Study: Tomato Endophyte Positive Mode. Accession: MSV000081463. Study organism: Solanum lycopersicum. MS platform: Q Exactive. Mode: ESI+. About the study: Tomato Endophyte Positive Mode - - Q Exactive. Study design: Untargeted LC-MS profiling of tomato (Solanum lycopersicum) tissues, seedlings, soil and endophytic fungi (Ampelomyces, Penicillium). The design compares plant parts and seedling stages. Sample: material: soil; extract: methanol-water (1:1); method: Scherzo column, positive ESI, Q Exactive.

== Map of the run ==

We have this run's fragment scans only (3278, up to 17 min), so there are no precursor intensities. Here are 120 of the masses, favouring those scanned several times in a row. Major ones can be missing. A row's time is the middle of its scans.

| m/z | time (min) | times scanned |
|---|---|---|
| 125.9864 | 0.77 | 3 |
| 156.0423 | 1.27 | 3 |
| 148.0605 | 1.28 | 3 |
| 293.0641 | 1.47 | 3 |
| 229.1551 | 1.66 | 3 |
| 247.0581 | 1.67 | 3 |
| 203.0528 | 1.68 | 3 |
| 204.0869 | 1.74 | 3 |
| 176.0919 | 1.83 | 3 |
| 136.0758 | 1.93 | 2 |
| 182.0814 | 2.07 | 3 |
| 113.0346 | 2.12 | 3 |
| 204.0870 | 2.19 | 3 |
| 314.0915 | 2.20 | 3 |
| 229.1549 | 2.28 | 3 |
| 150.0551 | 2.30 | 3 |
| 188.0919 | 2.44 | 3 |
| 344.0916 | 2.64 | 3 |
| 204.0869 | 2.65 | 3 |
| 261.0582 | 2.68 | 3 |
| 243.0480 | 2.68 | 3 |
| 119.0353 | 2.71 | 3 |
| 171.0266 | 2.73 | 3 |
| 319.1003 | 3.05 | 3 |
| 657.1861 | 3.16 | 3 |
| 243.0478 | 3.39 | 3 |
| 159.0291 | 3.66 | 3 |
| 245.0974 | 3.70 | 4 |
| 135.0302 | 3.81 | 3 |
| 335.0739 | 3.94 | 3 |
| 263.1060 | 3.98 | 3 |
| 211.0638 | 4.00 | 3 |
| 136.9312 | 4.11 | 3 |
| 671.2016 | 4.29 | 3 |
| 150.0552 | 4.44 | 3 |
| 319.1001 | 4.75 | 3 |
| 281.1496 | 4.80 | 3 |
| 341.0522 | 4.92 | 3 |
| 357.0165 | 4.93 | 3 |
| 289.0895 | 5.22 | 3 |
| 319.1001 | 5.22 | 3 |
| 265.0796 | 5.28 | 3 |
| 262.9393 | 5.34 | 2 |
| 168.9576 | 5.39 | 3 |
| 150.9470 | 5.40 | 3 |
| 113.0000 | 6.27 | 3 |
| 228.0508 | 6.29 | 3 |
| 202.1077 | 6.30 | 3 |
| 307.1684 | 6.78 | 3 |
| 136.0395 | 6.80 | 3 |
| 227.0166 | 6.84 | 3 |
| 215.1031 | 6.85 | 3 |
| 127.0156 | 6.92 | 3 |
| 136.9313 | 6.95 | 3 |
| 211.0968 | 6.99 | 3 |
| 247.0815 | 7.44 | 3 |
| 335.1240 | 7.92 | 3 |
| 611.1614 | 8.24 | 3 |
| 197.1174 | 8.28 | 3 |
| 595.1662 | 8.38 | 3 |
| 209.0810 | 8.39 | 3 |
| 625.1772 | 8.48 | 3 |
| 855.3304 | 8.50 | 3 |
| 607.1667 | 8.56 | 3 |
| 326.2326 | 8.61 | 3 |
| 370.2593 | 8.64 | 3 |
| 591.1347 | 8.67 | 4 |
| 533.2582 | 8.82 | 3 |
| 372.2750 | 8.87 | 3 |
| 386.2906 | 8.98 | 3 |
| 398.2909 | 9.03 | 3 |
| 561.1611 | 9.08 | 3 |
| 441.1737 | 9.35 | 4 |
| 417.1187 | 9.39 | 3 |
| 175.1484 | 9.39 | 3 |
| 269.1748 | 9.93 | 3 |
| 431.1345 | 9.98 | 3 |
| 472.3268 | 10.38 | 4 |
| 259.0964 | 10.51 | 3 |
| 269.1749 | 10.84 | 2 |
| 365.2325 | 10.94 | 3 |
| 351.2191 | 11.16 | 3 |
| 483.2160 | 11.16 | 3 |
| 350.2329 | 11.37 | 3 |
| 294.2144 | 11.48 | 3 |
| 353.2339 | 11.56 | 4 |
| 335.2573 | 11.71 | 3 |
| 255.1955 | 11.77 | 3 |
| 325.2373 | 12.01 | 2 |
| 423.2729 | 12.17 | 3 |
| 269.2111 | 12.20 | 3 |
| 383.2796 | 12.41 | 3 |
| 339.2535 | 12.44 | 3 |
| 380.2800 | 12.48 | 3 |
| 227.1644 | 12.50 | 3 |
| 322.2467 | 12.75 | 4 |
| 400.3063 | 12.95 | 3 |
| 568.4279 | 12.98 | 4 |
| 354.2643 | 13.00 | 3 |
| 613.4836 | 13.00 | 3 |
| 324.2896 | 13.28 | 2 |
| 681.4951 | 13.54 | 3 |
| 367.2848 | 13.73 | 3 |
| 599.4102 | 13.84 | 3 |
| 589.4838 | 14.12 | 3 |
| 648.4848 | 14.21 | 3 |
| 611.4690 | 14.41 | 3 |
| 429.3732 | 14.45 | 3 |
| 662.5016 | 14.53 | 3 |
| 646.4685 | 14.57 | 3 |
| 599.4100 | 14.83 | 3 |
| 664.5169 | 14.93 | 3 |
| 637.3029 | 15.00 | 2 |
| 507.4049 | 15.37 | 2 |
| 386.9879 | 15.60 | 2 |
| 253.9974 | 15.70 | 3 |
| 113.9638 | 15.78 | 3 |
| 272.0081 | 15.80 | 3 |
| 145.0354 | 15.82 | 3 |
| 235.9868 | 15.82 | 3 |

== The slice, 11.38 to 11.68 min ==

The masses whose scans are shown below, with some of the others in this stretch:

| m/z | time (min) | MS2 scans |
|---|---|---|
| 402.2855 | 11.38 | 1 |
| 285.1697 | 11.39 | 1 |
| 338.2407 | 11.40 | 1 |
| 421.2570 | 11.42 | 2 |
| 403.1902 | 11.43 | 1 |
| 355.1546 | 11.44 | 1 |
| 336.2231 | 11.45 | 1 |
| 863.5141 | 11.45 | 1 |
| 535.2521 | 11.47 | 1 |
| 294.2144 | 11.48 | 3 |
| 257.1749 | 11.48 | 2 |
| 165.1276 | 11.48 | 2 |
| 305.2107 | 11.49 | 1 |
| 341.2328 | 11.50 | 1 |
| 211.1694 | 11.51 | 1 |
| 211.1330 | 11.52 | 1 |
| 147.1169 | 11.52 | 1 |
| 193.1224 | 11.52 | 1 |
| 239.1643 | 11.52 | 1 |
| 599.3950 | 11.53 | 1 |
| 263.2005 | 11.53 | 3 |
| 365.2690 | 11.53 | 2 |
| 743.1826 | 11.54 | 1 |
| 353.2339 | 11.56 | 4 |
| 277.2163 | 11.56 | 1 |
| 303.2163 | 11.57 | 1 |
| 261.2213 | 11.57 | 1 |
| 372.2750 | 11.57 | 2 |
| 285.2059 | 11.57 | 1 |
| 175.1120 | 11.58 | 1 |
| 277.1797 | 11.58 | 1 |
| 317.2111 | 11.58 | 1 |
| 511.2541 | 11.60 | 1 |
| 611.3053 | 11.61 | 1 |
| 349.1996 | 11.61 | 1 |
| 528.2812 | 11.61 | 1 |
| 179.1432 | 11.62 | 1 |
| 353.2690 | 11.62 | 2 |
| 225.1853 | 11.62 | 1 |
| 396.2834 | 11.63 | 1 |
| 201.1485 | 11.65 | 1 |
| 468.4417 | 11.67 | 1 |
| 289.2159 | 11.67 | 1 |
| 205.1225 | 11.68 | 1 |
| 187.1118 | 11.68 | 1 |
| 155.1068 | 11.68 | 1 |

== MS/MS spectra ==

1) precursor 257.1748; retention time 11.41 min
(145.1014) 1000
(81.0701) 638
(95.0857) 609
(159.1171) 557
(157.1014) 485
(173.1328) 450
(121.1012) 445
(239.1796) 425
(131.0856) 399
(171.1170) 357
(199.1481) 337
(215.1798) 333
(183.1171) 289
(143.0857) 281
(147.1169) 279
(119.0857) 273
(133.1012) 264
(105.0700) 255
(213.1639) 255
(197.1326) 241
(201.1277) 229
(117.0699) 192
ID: C14H25O4+; most likely C14H24O4 as [M+H]+. No structure assigned.
Peak formulas, by exact mass: 81.0701 C6H9+ | 95.0857 C7H11+ | 105.0700 C8H9+ | 117.0699 C9H9+ | 119.0857 C9H11+ | 121.1012 C9H13+ | 131.0856 C10H11+ | 133.1012 C10H13+ | 143.0857 C11H11+ | 145.1014 C11H13+ | 147.1169 C11H15+ | 157.1014 C12H13+ | 159.1171 C12H15+ | 171.1170 C13H15+ | 173.1328 C13H17+

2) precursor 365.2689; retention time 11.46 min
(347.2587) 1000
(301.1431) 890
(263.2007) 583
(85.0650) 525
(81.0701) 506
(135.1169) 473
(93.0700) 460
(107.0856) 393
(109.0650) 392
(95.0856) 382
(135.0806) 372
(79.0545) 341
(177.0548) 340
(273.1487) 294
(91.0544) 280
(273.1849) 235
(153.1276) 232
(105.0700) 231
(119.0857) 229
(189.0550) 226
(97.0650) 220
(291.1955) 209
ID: C22H37O4+; most likely C22H36O4 as [M+H]+. No structure assigned.
Peak formulas, by exact mass: 79.0545 C6H7+ | 81.0701 C6H9+ | 85.0650 C5H9O+ | 91.0544 C7H7+ | 93.0700 C7H9+ | 95.0856 C7H11+ | 97.0650 C6H9O+ | 105.0700 C8H9+ | 107.0856 C8H11+ | 109.0650 C7H9O+ | 119.0857 C9H11+ | 135.0806 C9H11O+ | 135.1169 C10H15+ | 153.1276 C10H17O+ | 177.0548 C10H9O3+ | 263.2007 C17H27O2+ | 291.1955 C18H27O3+ loss of C4H10O | 347.2587 C22H35O3+ loss of H2O

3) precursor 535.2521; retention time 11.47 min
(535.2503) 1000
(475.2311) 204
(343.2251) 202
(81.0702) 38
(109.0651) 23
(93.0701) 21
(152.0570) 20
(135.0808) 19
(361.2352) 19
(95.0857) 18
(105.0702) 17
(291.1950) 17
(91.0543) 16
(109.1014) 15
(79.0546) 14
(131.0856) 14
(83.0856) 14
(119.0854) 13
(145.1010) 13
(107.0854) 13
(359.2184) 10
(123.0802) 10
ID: C26H40NaO10+; most likely C26H40O10 as [M+Na]+. No structure assigned.
Peak formulas, by exact mass: 79.0546 C6H7+ | 81.0702 C6H9+ | 83.0856 C6H11+ | 91.0543 C7H7+ | 93.0701 C7H9+ | 95.0857 C7H11+ | 105.0702 C8H9+ | 107.0854 C8H11+ | 109.0651 C7H9O+ | 109.1014 C8H13+ | 119.0854 C9H11+ | 123.0802 C8H11O+ | 131.0856 C10H11+ | 135.0808 C9H11O+ | 145.1010 C11H13+ | 291.1950 C18H27O3+ | 343.2251 C20H32NaO3+ | 359.2184 C20H32NaO4+ | 361.2352 C20H34NaO4+ | 475.2311 C24H36NaO8+ loss of C2H4O2 | 535.2503 C26H40NaO10+ precursor

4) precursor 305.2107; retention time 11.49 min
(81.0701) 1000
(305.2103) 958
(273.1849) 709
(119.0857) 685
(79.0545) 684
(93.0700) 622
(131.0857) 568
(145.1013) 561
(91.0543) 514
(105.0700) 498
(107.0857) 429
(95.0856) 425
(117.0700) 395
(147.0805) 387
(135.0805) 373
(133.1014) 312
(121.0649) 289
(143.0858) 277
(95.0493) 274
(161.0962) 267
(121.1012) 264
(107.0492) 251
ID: The ion is C19H29O3+.
Peak formulas, by exact mass: 79.0545 C6H7+ | 81.0701 C6H9+ | 91.0543 C7H7+ | 93.0700 C7H9+ | 95.0493 C6H7O+ | 95.0856 C7H11+ | 105.0700 C8H9+ | 107.0492 C7H7O+ | 107.0857 C8H11+ | 117.0700 C9H9+ | 119.0857 C9H11+ | 121.0649 C8H9O+ | 121.1012 C9H13+ | 131.0857 C10H11+ | 133.1014 C10H13+ | 135.0805 C9H11O+ | 143.0858 C11H11+ | 145.1013 C11H13+ | 147.0805 C10H11O+ | 161.0962 C11H13O+ | 273.1849 C18H25O2+ loss of CH4O | 305.2103 C19H29O3+ precursor

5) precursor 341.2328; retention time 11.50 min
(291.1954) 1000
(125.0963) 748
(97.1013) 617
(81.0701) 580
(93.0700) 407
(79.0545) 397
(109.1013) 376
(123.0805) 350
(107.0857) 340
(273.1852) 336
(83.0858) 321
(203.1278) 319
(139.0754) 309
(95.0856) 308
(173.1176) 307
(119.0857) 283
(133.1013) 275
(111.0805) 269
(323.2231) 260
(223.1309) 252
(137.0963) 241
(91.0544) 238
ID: The ion is C19H33O5+.
Peak formulas, by exact mass: 79.0545 C6H7+ | 81.0701 C6H9+ | 83.0858 C6H11+ | 91.0544 C7H7+ | 93.0700 C7H9+ | 95.0856 C7H11+ | 97.1013 C7H13+ | 107.0857 C8H11+ | 109.1013 C8H13+ | 111.0805 C7H11O+ | 119.0857 C9H11+ | 123.0805 C8H11O+ | 125.0963 C8H13O+ | 133.1013 C10H13+ | 137.0963 C9H13O+ | 139.0754 C8H11O2+ | 173.1176 C9H17O3+ | 203.1278 C10H19O4+ | 273.1852 C18H25O2+ | 291.1954 C18H27O3+ | 323.2231 C19H31O4+ loss of H2O

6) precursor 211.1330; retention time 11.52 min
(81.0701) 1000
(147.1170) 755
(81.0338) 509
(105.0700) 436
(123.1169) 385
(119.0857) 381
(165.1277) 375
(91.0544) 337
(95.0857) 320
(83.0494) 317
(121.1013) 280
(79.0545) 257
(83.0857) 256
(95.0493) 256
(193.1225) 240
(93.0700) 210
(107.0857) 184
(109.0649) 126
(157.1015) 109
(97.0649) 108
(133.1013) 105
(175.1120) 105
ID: The ion is C12H19O3+.
Peak formulas, by exact mass: 79.0545 C6H7+ | 81.0338 C5H5O+ | 81.0701 C6H9+ | 83.0494 C5H7O+ | 83.0857 C6H11+ | 91.0544 C7H7+ | 93.0700 C7H9+ | 95.0493 C6H7O+ | 95.0857 C7H11+ | 97.0649 C6H9O+ | 105.0700 C8H9+ | 107.0857 C8H11+ | 109.0649 C7H9O+ | 119.0857 C9H11+ loss of C3H8O3 | 121.1013 C9H13+ loss of C3H6O3 | 123.1169 C9H15+ loss of C3H4O3 | 133.1013 C10H13+ loss of C2H6O3 | 147.1170 C11H15+ loss of CH2O2 + H2O | 157.1015 C12H13+ loss of 3 H2O | 165.1277 C11H17O+ loss of CH2O2 | 175.1120 C12H15O+ loss of 2 H2O | 193.1225 C12H17O2+ loss of H2O

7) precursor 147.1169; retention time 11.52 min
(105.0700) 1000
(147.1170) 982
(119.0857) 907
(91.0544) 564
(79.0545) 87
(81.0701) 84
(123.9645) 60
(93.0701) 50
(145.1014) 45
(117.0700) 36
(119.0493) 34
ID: The ion is C11H15+.
Peak formulas, by exact mass: 79.0545 C6H7+ loss of C5H8 | 81.0701 C6H9+ loss of C5H6 | 91.0544 C7H7+ loss of C4H8 | 93.0701 C7H9+ loss of C4H6 | 105.0700 C8H9+ loss of C3H6 | 119.0857 C9H11+ loss of C2H4 | 147.1170 C11H15+ precursor

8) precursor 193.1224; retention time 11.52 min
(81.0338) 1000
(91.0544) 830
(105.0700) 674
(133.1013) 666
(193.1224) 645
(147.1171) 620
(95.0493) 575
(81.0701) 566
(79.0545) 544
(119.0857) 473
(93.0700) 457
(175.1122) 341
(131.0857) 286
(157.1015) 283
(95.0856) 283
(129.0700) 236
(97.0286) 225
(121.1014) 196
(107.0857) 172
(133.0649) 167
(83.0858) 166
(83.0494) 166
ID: The ion is C12H17O2+.
Peak formulas, by exact mass: 79.0545 C6H7+ | 81.0338 C5H5O+ | 81.0701 C6H9+ | 83.0494 C5H7O+ | 83.0858 C6H11+ | 91.0544 C7H7+ | 93.0700 C7H9+ | 95.0493 C6H7O+ loss of C6H10O | 95.0856 C7H11+ loss of C5H6O2 | 97.0286 C5H5O2+ loss of C7H12 | 105.0700 C8H9+ loss of C4H8O2 | 107.0857 C8H11+ loss of C4H6O2 | 119.0857 C9H11+ loss of C3H6O2 | 121.1014 C9H13+ loss of C3H4O2 | 129.0700 C10H9+ | 131.0857 C10H11+ loss of C2H6O2 | 133.0649 C9H9O+ loss of C3H8O | 133.1013 C10H13+ loss of C2H4O2 | 147.1171 C11H15+ loss of CH2O2 | 157.1015 C12H13+ loss of 2 H2O | 175.1122 C12H15O+ loss of H2O | 193.1224 C12H17O2+ precursor

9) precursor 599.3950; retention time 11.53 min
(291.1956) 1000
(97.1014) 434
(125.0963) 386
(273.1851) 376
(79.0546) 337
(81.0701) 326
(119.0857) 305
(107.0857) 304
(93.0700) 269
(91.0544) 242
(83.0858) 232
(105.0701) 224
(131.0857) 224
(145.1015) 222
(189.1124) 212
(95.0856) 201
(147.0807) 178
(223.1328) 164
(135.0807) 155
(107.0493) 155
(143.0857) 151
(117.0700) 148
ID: The ion is C36H55O7+.
Peak formulas, by exact mass: 79.0546 C6H7+ | 81.0701 C6H9+ | 83.0858 C6H11+ | 91.0544 C7H7+ | 93.0700 C7H9+ | 95.0856 C7H11+ | 97.1014 C7H13+ | 105.0701 C8H9+ | 107.0493 C7H7O+ | 107.0857 C8H11+ | 117.0700 C9H9+ | 119.0857 C9H11+ | 125.0963 C8H13O+ | 131.0857 C10H11+ | 135.0807 C9H11O+ | 143.0857 C11H11+ | 145.1015 C11H13+ | 147.0807 C10H11O+ | 189.1124 C9H17O4+ | 223.1328 C13H19O3+ | 273.1851 C18H25O2+ | 291.1956 C18H27O3+

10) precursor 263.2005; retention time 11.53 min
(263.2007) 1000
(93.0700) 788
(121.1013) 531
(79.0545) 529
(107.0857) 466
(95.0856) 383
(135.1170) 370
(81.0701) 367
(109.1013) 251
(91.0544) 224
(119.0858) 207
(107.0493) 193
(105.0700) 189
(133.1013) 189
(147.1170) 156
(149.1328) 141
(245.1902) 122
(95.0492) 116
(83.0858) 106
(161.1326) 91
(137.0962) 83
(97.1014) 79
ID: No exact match. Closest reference: FA 18:3;O ([M+H-H2O]+ 277.2162), shifted by -14.0157 (-CH2). That gives C17H27O2+. The formula is firmer than the structure.
Peak formulas, by exact mass: 79.0545 C6H7+ | 81.0701 C6H9+ | 83.0858 C6H11+ | 91.0544 C7H7+ | 93.0700 C7H9+ | 95.0492 C6H7O+ | 95.0856 C7H11+ | 97.1014 C7H13+ | 105.0700 C8H9+ | 107.0493 C7H7O+ | 107.0857 C8H11+ | 109.1013 C8H13+ | 119.0858 C9H11+ | 121.1013 C9H13+ | 133.1013 C10H13+ | 135.1170 C10H15+ | 137.0962 C9H13O+ | 147.1170 C11H15+ | 149.1328 C11H17+ | 161.1326 C12H17+ | 245.1902 C17H25O+ loss of H2O | 263.2007 C17H27O2+ precursor

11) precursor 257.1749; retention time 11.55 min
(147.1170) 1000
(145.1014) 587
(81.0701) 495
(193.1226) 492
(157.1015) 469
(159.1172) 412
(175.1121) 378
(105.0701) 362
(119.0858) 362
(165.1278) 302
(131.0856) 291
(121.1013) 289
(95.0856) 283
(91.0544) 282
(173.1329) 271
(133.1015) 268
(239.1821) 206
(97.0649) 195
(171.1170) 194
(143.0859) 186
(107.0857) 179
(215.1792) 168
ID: C14H25O4+; most likely C14H24O4 as [M+H]+. No structure assigned. Class: Fatty Acyls.
Peak formulas, by exact mass: 81.0701 C6H9+ | 91.0544 C7H7+ | 95.0856 C7H11+ | 97.0649 C6H9O+ | 105.0701 C8H9+ | 107.0857 C8H11+ | 119.0858 C9H11+ | 121.1013 C9H13+ | 131.0856 C10H11+ | 133.1015 C10H13+ | 143.0859 C11H11+ | 145.1014 C11H13+ | 147.1170 C11H15+ | 157.1015 C12H13+ | 159.1172 C12H15+ | 165.1278 C11H17O+ loss of C3H8O3 | 171.1170 C13H15+ | 173.1329 C13H17+ | 175.1121 C12H15O+ | 193.1226 C12H17O2+
Candidates for C14H24O4 [M+H]+, with the chance of each: dimethyl (E)-dodec-2-enedioate, COC(=O)C=CCCCCCCCCC(=O)OC 0.08 | dimethyl (E)-5,6-dimethyldec-5-enedioate, COC(=O)CCCC(C)=C(C)CCCC(=O)OC 0.05 | dimethyl 6-methylideneundecanedioate, C=C(CCCCC(=O)OC)CCCCC(=O)OC 0.03 | something else 0.84

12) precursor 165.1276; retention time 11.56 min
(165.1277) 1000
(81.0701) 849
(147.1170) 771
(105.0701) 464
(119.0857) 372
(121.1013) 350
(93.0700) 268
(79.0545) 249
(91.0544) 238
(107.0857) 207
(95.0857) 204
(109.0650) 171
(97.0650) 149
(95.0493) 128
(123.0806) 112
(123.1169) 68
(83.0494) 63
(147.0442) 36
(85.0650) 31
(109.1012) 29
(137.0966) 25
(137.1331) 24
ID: The ion is C11H17O+. Class: Organooxygen compounds.
Peak formulas, by exact mass: 79.0545 C6H7+ loss of C5H10O | 81.0701 C6H9+ loss of C5H8O | 83.0494 C5H7O+ loss of C6H10 | 91.0544 C7H7+ loss of C4H10O | 93.0700 C7H9+ loss of C4H8O | 95.0493 C6H7O+ loss of C5H10 | 95.0857 C7H11+ loss of C4H6O | 97.0650 C6H9O+ loss of C5H8 | 105.0701 C8H9+ loss of C3H8O | 107.0857 C8H11+ loss of C3H6O | 109.0650 C7H9O+ loss of C4H8 | 119.0857 C9H11+ loss of C2H6O | 121.1013 C9H13+ loss of C2H4O | 123.0806 C8H11O+ loss of C3H6 | 123.1169 C9H15+ loss of C2H2O | 147.1170 C11H15+ loss of H2O | 165.1277 C11H17O+ precursor

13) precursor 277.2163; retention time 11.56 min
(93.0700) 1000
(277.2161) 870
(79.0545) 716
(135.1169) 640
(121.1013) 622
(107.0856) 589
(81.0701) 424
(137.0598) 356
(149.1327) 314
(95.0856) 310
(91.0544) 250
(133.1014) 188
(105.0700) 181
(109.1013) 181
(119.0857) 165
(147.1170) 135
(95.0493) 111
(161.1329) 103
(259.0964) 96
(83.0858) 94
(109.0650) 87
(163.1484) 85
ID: The ion is C18H29O2+.
Peak formulas, by exact mass: 79.0545 C6H7+ | 81.0701 C6H9+ | 83.0858 C6H11+ | 91.0544 C7H7+ | 93.0700 C7H9+ | 95.0493 C6H7O+ | 95.0856 C7H11+ | 105.0700 C8H9+ | 107.0856 C8H11+ | 109.0650 C7H9O+ | 109.1013 C8H13+ | 119.0857 C9H11+ | 121.1013 C9H13+ | 133.1014 C10H13+ | 135.1169 C10H15+ | 137.0598 C8H9O2+ | 147.1170 C11H15+ | 149.1327 C11H17+ | 161.1329 C12H17+ | 163.1484 C12H19+ | 277.2161 C18H29O2+ precursor

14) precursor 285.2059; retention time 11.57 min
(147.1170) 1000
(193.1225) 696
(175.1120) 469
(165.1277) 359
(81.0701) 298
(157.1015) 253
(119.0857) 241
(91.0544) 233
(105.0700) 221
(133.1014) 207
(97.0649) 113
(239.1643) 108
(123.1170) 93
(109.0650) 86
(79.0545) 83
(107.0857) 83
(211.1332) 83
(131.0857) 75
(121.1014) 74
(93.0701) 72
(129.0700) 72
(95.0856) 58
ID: C16H29O4+; most likely C16H28O4 as [M+H]+. No structure assigned.
Peak formulas, by exact mass: 79.0545 C6H7+ | 81.0701 C6H9+ | 91.0544 C7H7+ | 93.0701 C7H9+ | 95.0856 C7H11+ | 97.0649 C6H9O+ | 105.0700 C8H9+ | 107.0857 C8H11+ | 109.0650 C7H9O+ | 119.0857 C9H11+ | 121.1014 C9H13+ | 123.1170 C9H15+ | 129.0700 C10H9+ | 131.0857 C10H11+ | 133.1014 C10H13+ | 147.1170 C11H15+ | 165.1277 C11H17O+ | 211.1332 C12H19O3+ loss of C4H10O | 239.1643 C14H23O3+ loss of C2H6O
Candidates for C16H28O4 [M+H]+, with the chance of each: CCOC(=O)C=CCCCCCCCCC(=O)OCC (in silico) 0.15 | diethyl 6-methylideneundecanedioate, C=C(CCCCC(=O)OCC)CCCCC(=O)OCC 0.08 | something else 0.77

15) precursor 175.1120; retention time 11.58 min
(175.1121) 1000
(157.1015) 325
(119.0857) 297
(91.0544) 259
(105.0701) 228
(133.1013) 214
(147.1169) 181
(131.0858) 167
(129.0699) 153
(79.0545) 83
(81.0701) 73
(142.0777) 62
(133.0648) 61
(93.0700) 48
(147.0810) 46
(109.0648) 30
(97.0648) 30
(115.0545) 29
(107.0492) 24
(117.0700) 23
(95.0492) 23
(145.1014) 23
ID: The ion is C12H15O+.
Peak formulas, by exact mass: 79.0545 C6H7+ loss of C6H8O | 81.0701 C6H9+ loss of C6H6O | 91.0544 C7H7+ loss of C5H8O | 93.0700 C7H9+ loss of C5H6O | 95.0492 C6H7O+ loss of C6H8 | 97.0648 C6H9O+ loss of C6H6 | 105.0701 C8H9+ loss of C4H6O | 107.0492 C7H7O+ loss of C5H8 | 109.0648 C7H9O+ loss of C5H6 | 115.0545 C9H7+ loss of C3H8O | 117.0700 C9H9+ loss of C3H6O | 119.0857 C9H11+ loss of C3H4O | 129.0699 C10H9+ loss of C2H6O | 131.0858 C10H11+ loss of C2H4O | 133.0648 C9H9O+ loss of C3H6 | 133.1013 C10H13+ loss of C2H2O | 142.0777 C11H10+• | 145.1014 C11H13+ loss of CH2O | 147.0810 C10H11O+ loss of C2H4 | 147.1169 C11H15+ loss of CO | 157.1015 C12H13+ loss of H2O | 175.1121 C12H15O+ precursor

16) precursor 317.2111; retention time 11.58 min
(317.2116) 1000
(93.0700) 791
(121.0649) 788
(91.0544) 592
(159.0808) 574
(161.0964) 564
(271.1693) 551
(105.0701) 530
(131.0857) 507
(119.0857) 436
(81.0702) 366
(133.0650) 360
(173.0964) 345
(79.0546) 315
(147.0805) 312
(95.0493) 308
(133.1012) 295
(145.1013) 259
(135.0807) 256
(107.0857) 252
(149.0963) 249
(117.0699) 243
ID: The ion is C20H29O3+.
Peak formulas, by exact mass: 79.0546 C6H7+ | 81.0702 C6H9+ | 91.0544 C7H7+ | 93.0700 C7H9+ | 95.0493 C6H7O+ | 105.0701 C8H9+ | 107.0857 C8H11+ | 117.0699 C9H9+ | 119.0857 C9H11+ | 121.0649 C8H9O+ | 131.0857 C10H11+ | 133.0650 C9H9O+ | 133.1012 C10H13+ | 135.0807 C9H11O+ | 145.1013 C11H13+ | 147.0805 C10H11O+ | 149.0963 C10H13O+ | 159.0808 C11H11O+ | 161.0964 C11H13O+ | 173.0964 C12H13O+ | 271.1693 C18H23O2+ loss of C2H6O | 317.2116 C20H29O3+ precursor

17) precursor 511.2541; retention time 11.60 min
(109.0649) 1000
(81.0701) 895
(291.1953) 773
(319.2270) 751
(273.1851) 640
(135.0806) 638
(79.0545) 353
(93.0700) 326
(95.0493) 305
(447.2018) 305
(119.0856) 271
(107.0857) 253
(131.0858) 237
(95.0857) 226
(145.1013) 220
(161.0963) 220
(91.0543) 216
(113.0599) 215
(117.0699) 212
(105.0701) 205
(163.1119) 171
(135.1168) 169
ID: The ion is C26H39O10+.
Peak formulas, by exact mass: 79.0545 C6H7+ | 81.0701 C6H9+ | 91.0543 C7H7+ | 93.0700 C7H9+ | 95.0493 C6H7O+ | 95.0857 C7H11+ | 105.0701 C8H9+ | 107.0857 C8H11+ | 109.0649 C7H9O+ | 113.0599 C6H9O2+ | 117.0699 C9H9+ | 119.0856 C9H11+ | 131.0858 C10H11+ | 135.0806 C9H11O+ | 135.1168 C10H15+ | 145.1013 C11H13+ | 161.0963 C11H13O+ | 163.1119 C11H15O+ | 273.1851 C18H25O2+ | 291.1953 C18H27O3+ | 319.2270 C20H31O3+ | 447.2018 C24H31O8+

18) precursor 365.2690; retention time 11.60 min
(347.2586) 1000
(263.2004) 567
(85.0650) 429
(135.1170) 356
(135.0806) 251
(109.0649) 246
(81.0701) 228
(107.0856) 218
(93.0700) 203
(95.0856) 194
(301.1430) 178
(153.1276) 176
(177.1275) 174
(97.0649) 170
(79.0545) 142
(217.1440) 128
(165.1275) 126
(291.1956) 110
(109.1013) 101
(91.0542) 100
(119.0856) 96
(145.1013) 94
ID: The ion is C22H37O4+.
Peak formulas, by exact mass: 79.0545 C6H7+ | 81.0701 C6H9+ | 85.0650 C5H9O+ | 91.0542 C7H7+ | 93.0700 C7H9+ | 95.0856 C7H11+ | 97.0649 C6H9O+ | 107.0856 C8H11+ | 109.0649 C7H9O+ | 109.1013 C8H13+ | 119.0856 C9H11+ | 135.0806 C9H11O+ | 135.1170 C10H15+ | 145.1013 C11H13+ | 153.1276 C10H17O+ | 165.1275 C11H17O+ | 177.1275 C12H17O+ | 217.1440 C11H21O4+ | 263.2004 C17H27O2+ | 291.1956 C18H27O3+ loss of C4H10O | 347.2586 C22H35O3+ loss of H2O

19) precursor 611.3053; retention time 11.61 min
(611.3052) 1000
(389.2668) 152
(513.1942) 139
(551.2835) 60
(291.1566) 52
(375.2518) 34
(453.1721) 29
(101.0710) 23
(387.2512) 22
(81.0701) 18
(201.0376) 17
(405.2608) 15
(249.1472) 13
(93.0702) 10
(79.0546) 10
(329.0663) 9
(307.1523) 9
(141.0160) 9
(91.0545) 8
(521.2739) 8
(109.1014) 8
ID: Losses from the precursor: C2H4O2 to 551.2835. Low-mass fragments fit 101.0710 C4H9N2O+, 93.0702 C7H9+, 91.0545 C7H7+, 81.0701 C6H9+, 79.0546 C6H7+.

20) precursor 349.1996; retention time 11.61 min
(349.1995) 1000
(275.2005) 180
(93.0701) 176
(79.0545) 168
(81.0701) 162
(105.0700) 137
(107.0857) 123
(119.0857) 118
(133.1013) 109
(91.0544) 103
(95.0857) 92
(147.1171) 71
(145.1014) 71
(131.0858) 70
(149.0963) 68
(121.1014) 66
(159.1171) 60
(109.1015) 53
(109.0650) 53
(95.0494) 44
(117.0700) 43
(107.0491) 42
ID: C18H30NaO5+; most likely C18H30O5 as [M+Na]+. No structure assigned.
Peak formulas, by exact mass: 79.0545 C6H7+ | 81.0701 C6H9+ | 91.0544 C7H7+ | 93.0701 C7H9+ | 95.0494 C6H7O+ | 95.0857 C7H11+ | 105.0700 C8H9+ | 107.0491 C7H7O+ | 107.0857 C8H11+ | 109.0650 C7H9O+ | 109.1015 C8H13+ | 117.0700 C9H9+ | 119.0857 C9H11+ | 121.1014 C9H13+ | 131.0858 C10H11+ | 133.1013 C10H13+ | 145.1014 C11H13+ | 147.1171 C11H15+ | 149.0963 C10H13O+ | 159.1171 C12H15+ | 275.2005 C18H27O2+ | 349.1995 C18H30NaO5+ precursor

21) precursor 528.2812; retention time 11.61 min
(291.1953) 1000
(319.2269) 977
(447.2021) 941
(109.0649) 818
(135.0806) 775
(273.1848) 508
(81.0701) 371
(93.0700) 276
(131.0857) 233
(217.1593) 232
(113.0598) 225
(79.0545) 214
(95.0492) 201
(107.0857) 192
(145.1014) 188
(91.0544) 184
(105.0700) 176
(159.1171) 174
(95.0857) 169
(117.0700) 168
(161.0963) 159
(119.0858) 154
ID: C26H42NO10+; most likely C26H38O10 as [M+NH4]+. No structure assigned.
Peak formulas, by exact mass: 79.0545 C6H7+ | 81.0701 C6H9+ | 91.0544 C7H7+ | 93.0700 C7H9+ | 95.0492 C6H7O+ | 95.0857 C7H11+ | 105.0700 C8H9+ | 107.0857 C8H11+ | 109.0649 C7H9O+ | 113.0598 C6H9O2+ | 117.0700 C9H9+ | 119.0858 C9H11+ | 131.0857 C10H11+ | 135.0806 C9H11O+ | 145.1014 C11H13+ | 159.1171 C12H15+ | 161.0963 C11H13O+ | 217.1593 C15H21O+ | 273.1848 C18H25O2+ | 291.1953 C18H27O3+ | 319.2269 C20H31O3+ | 447.2021 C24H31O8+

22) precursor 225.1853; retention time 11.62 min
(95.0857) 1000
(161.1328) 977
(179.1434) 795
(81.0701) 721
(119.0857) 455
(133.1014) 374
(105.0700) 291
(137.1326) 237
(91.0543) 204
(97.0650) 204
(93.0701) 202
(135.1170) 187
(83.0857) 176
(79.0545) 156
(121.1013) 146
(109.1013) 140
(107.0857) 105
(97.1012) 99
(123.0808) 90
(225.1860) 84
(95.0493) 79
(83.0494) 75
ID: The ion is C14H25O2+.
Peak formulas, by exact mass: 79.0545 C6H7+ | 81.0701 C6H9+ | 83.0494 C5H7O+ | 83.0857 C6H11+ | 91.0543 C7H7+ | 93.0701 C7H9+ | 95.0493 C6H7O+ | 95.0857 C7H11+ | 97.0650 C6H9O+ | 97.1012 C7H13+ | 105.0700 C8H9+ | 107.0857 C8H11+ | 109.1013 C8H13+ | 119.0857 C9H11+ | 121.1013 C9H13+ | 123.0808 C8H11O+ | 135.1170 C10H15+ loss of C4H10O2 | 137.1326 C10H17+ loss of C4H8O2 | 161.1328 C12H17+ | 179.1434 C12H19O+ loss of C2H6O | 225.1860 C14H25O2+ precursor

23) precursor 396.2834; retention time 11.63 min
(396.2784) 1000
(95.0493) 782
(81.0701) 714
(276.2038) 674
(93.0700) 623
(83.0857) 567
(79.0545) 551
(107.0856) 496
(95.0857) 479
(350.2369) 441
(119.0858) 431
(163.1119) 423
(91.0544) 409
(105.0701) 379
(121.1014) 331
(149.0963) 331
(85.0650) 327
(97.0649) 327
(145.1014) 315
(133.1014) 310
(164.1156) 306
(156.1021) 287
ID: Low-mass fragments fit 163.1119 C11H15O+, 156.1021 C8H14NO2+, 149.0963 C10H13O+, 145.1014 C11H13+, 133.1014 C10H13+, 121.1014 C9H13+, 119.0858 C9H11+, 107.0856 C8H11+, 105.0701 C8H9+, 97.0649 C6H9O+, 95.0857 C7H11+, 95.0493 C6H7O+, 93.0700 C7H9+, 91.0544 C7H7+, 85.0650 C5H9O+, 83.0857 C6H11+, 81.0701 C6H9+, 79.0545 C6H7+. Often a marker: 91.0544 (benzyl or tropylium); isomers are possible.

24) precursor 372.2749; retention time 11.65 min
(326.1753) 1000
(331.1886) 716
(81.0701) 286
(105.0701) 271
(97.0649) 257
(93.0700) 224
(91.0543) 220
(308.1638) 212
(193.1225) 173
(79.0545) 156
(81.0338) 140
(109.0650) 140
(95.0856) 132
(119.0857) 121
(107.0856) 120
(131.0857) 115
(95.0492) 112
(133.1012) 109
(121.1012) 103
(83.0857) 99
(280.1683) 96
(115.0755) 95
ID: C20H38NO5+; most likely C20H34O5 as [M+NH4]+. No structure assigned. This scan alone may not settle the call.
Peak formulas, by exact mass: 79.0545 C6H7+ | 81.0338 C5H5O+ | 81.0701 C6H9+ | 83.0857 C6H11+ | 91.0543 C7H7+ | 93.0700 C7H9+ | 95.0492 C6H7O+ | 95.0856 C7H11+ | 97.0649 C6H9O+ | 105.0701 C8H9+ | 107.0856 C8H11+ | 109.0650 C7H9O+ | 115.0755 C6H11O2+ | 119.0857 C9H11+ | 121.1012 C9H13+ | 131.0857 C10H11+ | 133.1012 C10H13+ | 193.1225 C12H17O2+
Candidates for C20H34O5 [M+NH4]+, with the chance of each: CCOC(=O)CCCCCCCC1OC1CC1OC1CC1OC1CC 0.17 | something else 0.83

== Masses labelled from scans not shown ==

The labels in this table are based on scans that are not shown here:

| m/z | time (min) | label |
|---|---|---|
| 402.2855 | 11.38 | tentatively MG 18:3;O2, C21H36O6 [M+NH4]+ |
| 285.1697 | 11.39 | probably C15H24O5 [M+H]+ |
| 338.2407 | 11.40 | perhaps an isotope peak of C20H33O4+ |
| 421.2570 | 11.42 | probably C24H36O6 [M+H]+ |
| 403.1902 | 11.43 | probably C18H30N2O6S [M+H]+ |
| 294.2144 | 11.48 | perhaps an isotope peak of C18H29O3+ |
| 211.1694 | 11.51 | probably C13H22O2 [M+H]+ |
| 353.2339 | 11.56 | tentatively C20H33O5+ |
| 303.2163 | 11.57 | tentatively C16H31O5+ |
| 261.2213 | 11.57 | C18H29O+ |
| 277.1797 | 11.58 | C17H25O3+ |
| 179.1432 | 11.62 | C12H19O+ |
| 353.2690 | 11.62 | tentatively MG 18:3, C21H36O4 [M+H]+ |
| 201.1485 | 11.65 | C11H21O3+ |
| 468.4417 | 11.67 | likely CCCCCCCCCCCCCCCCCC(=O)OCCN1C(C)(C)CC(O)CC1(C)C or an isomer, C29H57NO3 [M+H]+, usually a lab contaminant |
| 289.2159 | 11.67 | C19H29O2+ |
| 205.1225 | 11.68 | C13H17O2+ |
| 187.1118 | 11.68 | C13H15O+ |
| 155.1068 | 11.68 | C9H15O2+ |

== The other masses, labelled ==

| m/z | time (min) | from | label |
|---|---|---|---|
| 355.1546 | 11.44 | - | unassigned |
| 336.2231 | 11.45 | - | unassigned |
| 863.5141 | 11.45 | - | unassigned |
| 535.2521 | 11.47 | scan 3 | probably C26H40O10 [M+Na]+ |
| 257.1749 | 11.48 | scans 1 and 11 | probably C14H24O4 [M+H]+ |
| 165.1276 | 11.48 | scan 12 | C11H17O+ |
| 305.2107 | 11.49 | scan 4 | C19H29O3+ |
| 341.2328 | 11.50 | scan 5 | C19H33O5+ |
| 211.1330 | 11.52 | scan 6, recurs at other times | C12H19O3+ (perhaps background, or a peak's tail) |
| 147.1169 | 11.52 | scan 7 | C11H15+ |
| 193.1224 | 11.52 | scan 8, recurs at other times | C12H17O2+ (perhaps background, or a peak's tail) |
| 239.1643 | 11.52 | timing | probably [M+H-H2O]+ of the molecule that gives 257.1749 (C14H24O4) |
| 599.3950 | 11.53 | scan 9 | C36H55O7+ |
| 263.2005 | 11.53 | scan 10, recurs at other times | C17H27O2+ (perhaps background, or a peak's tail) |
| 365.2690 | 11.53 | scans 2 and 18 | probably C22H36O4 [M+H]+ |
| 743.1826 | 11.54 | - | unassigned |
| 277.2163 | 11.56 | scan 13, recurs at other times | C18H29O2+ (perhaps background, or a peak's tail) |
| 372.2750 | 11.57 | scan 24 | probably C20H34O5 [M+NH4]+ |
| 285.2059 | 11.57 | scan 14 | probably C16H28O4 [M+H]+ |
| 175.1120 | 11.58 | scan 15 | C12H15O+ |
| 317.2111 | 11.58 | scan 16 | C20H29O3+ |
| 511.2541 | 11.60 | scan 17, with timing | probably [M+H]+ of the molecule that gives 528.2812 (C26H38O10) |
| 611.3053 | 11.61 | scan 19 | unassigned |
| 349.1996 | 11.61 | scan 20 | probably C18H30O5 [M+Na]+ |
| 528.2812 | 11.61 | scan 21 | probably C26H38O10 [M+NH4]+ |
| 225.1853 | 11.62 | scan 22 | C14H25O2+ |
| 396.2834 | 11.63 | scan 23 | unassigned |

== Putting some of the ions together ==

- At 11.48 min, 2 masses probably come from one molecule, C14H24O4: 257.1749 [M+H]+ and 239.1643 [M+H-H2O]+.
- At 11.61 min, 2 masses probably come from one molecule, C26H38O10: 528.2812 [M+NH4]+ and 511.2541 [M+H]+.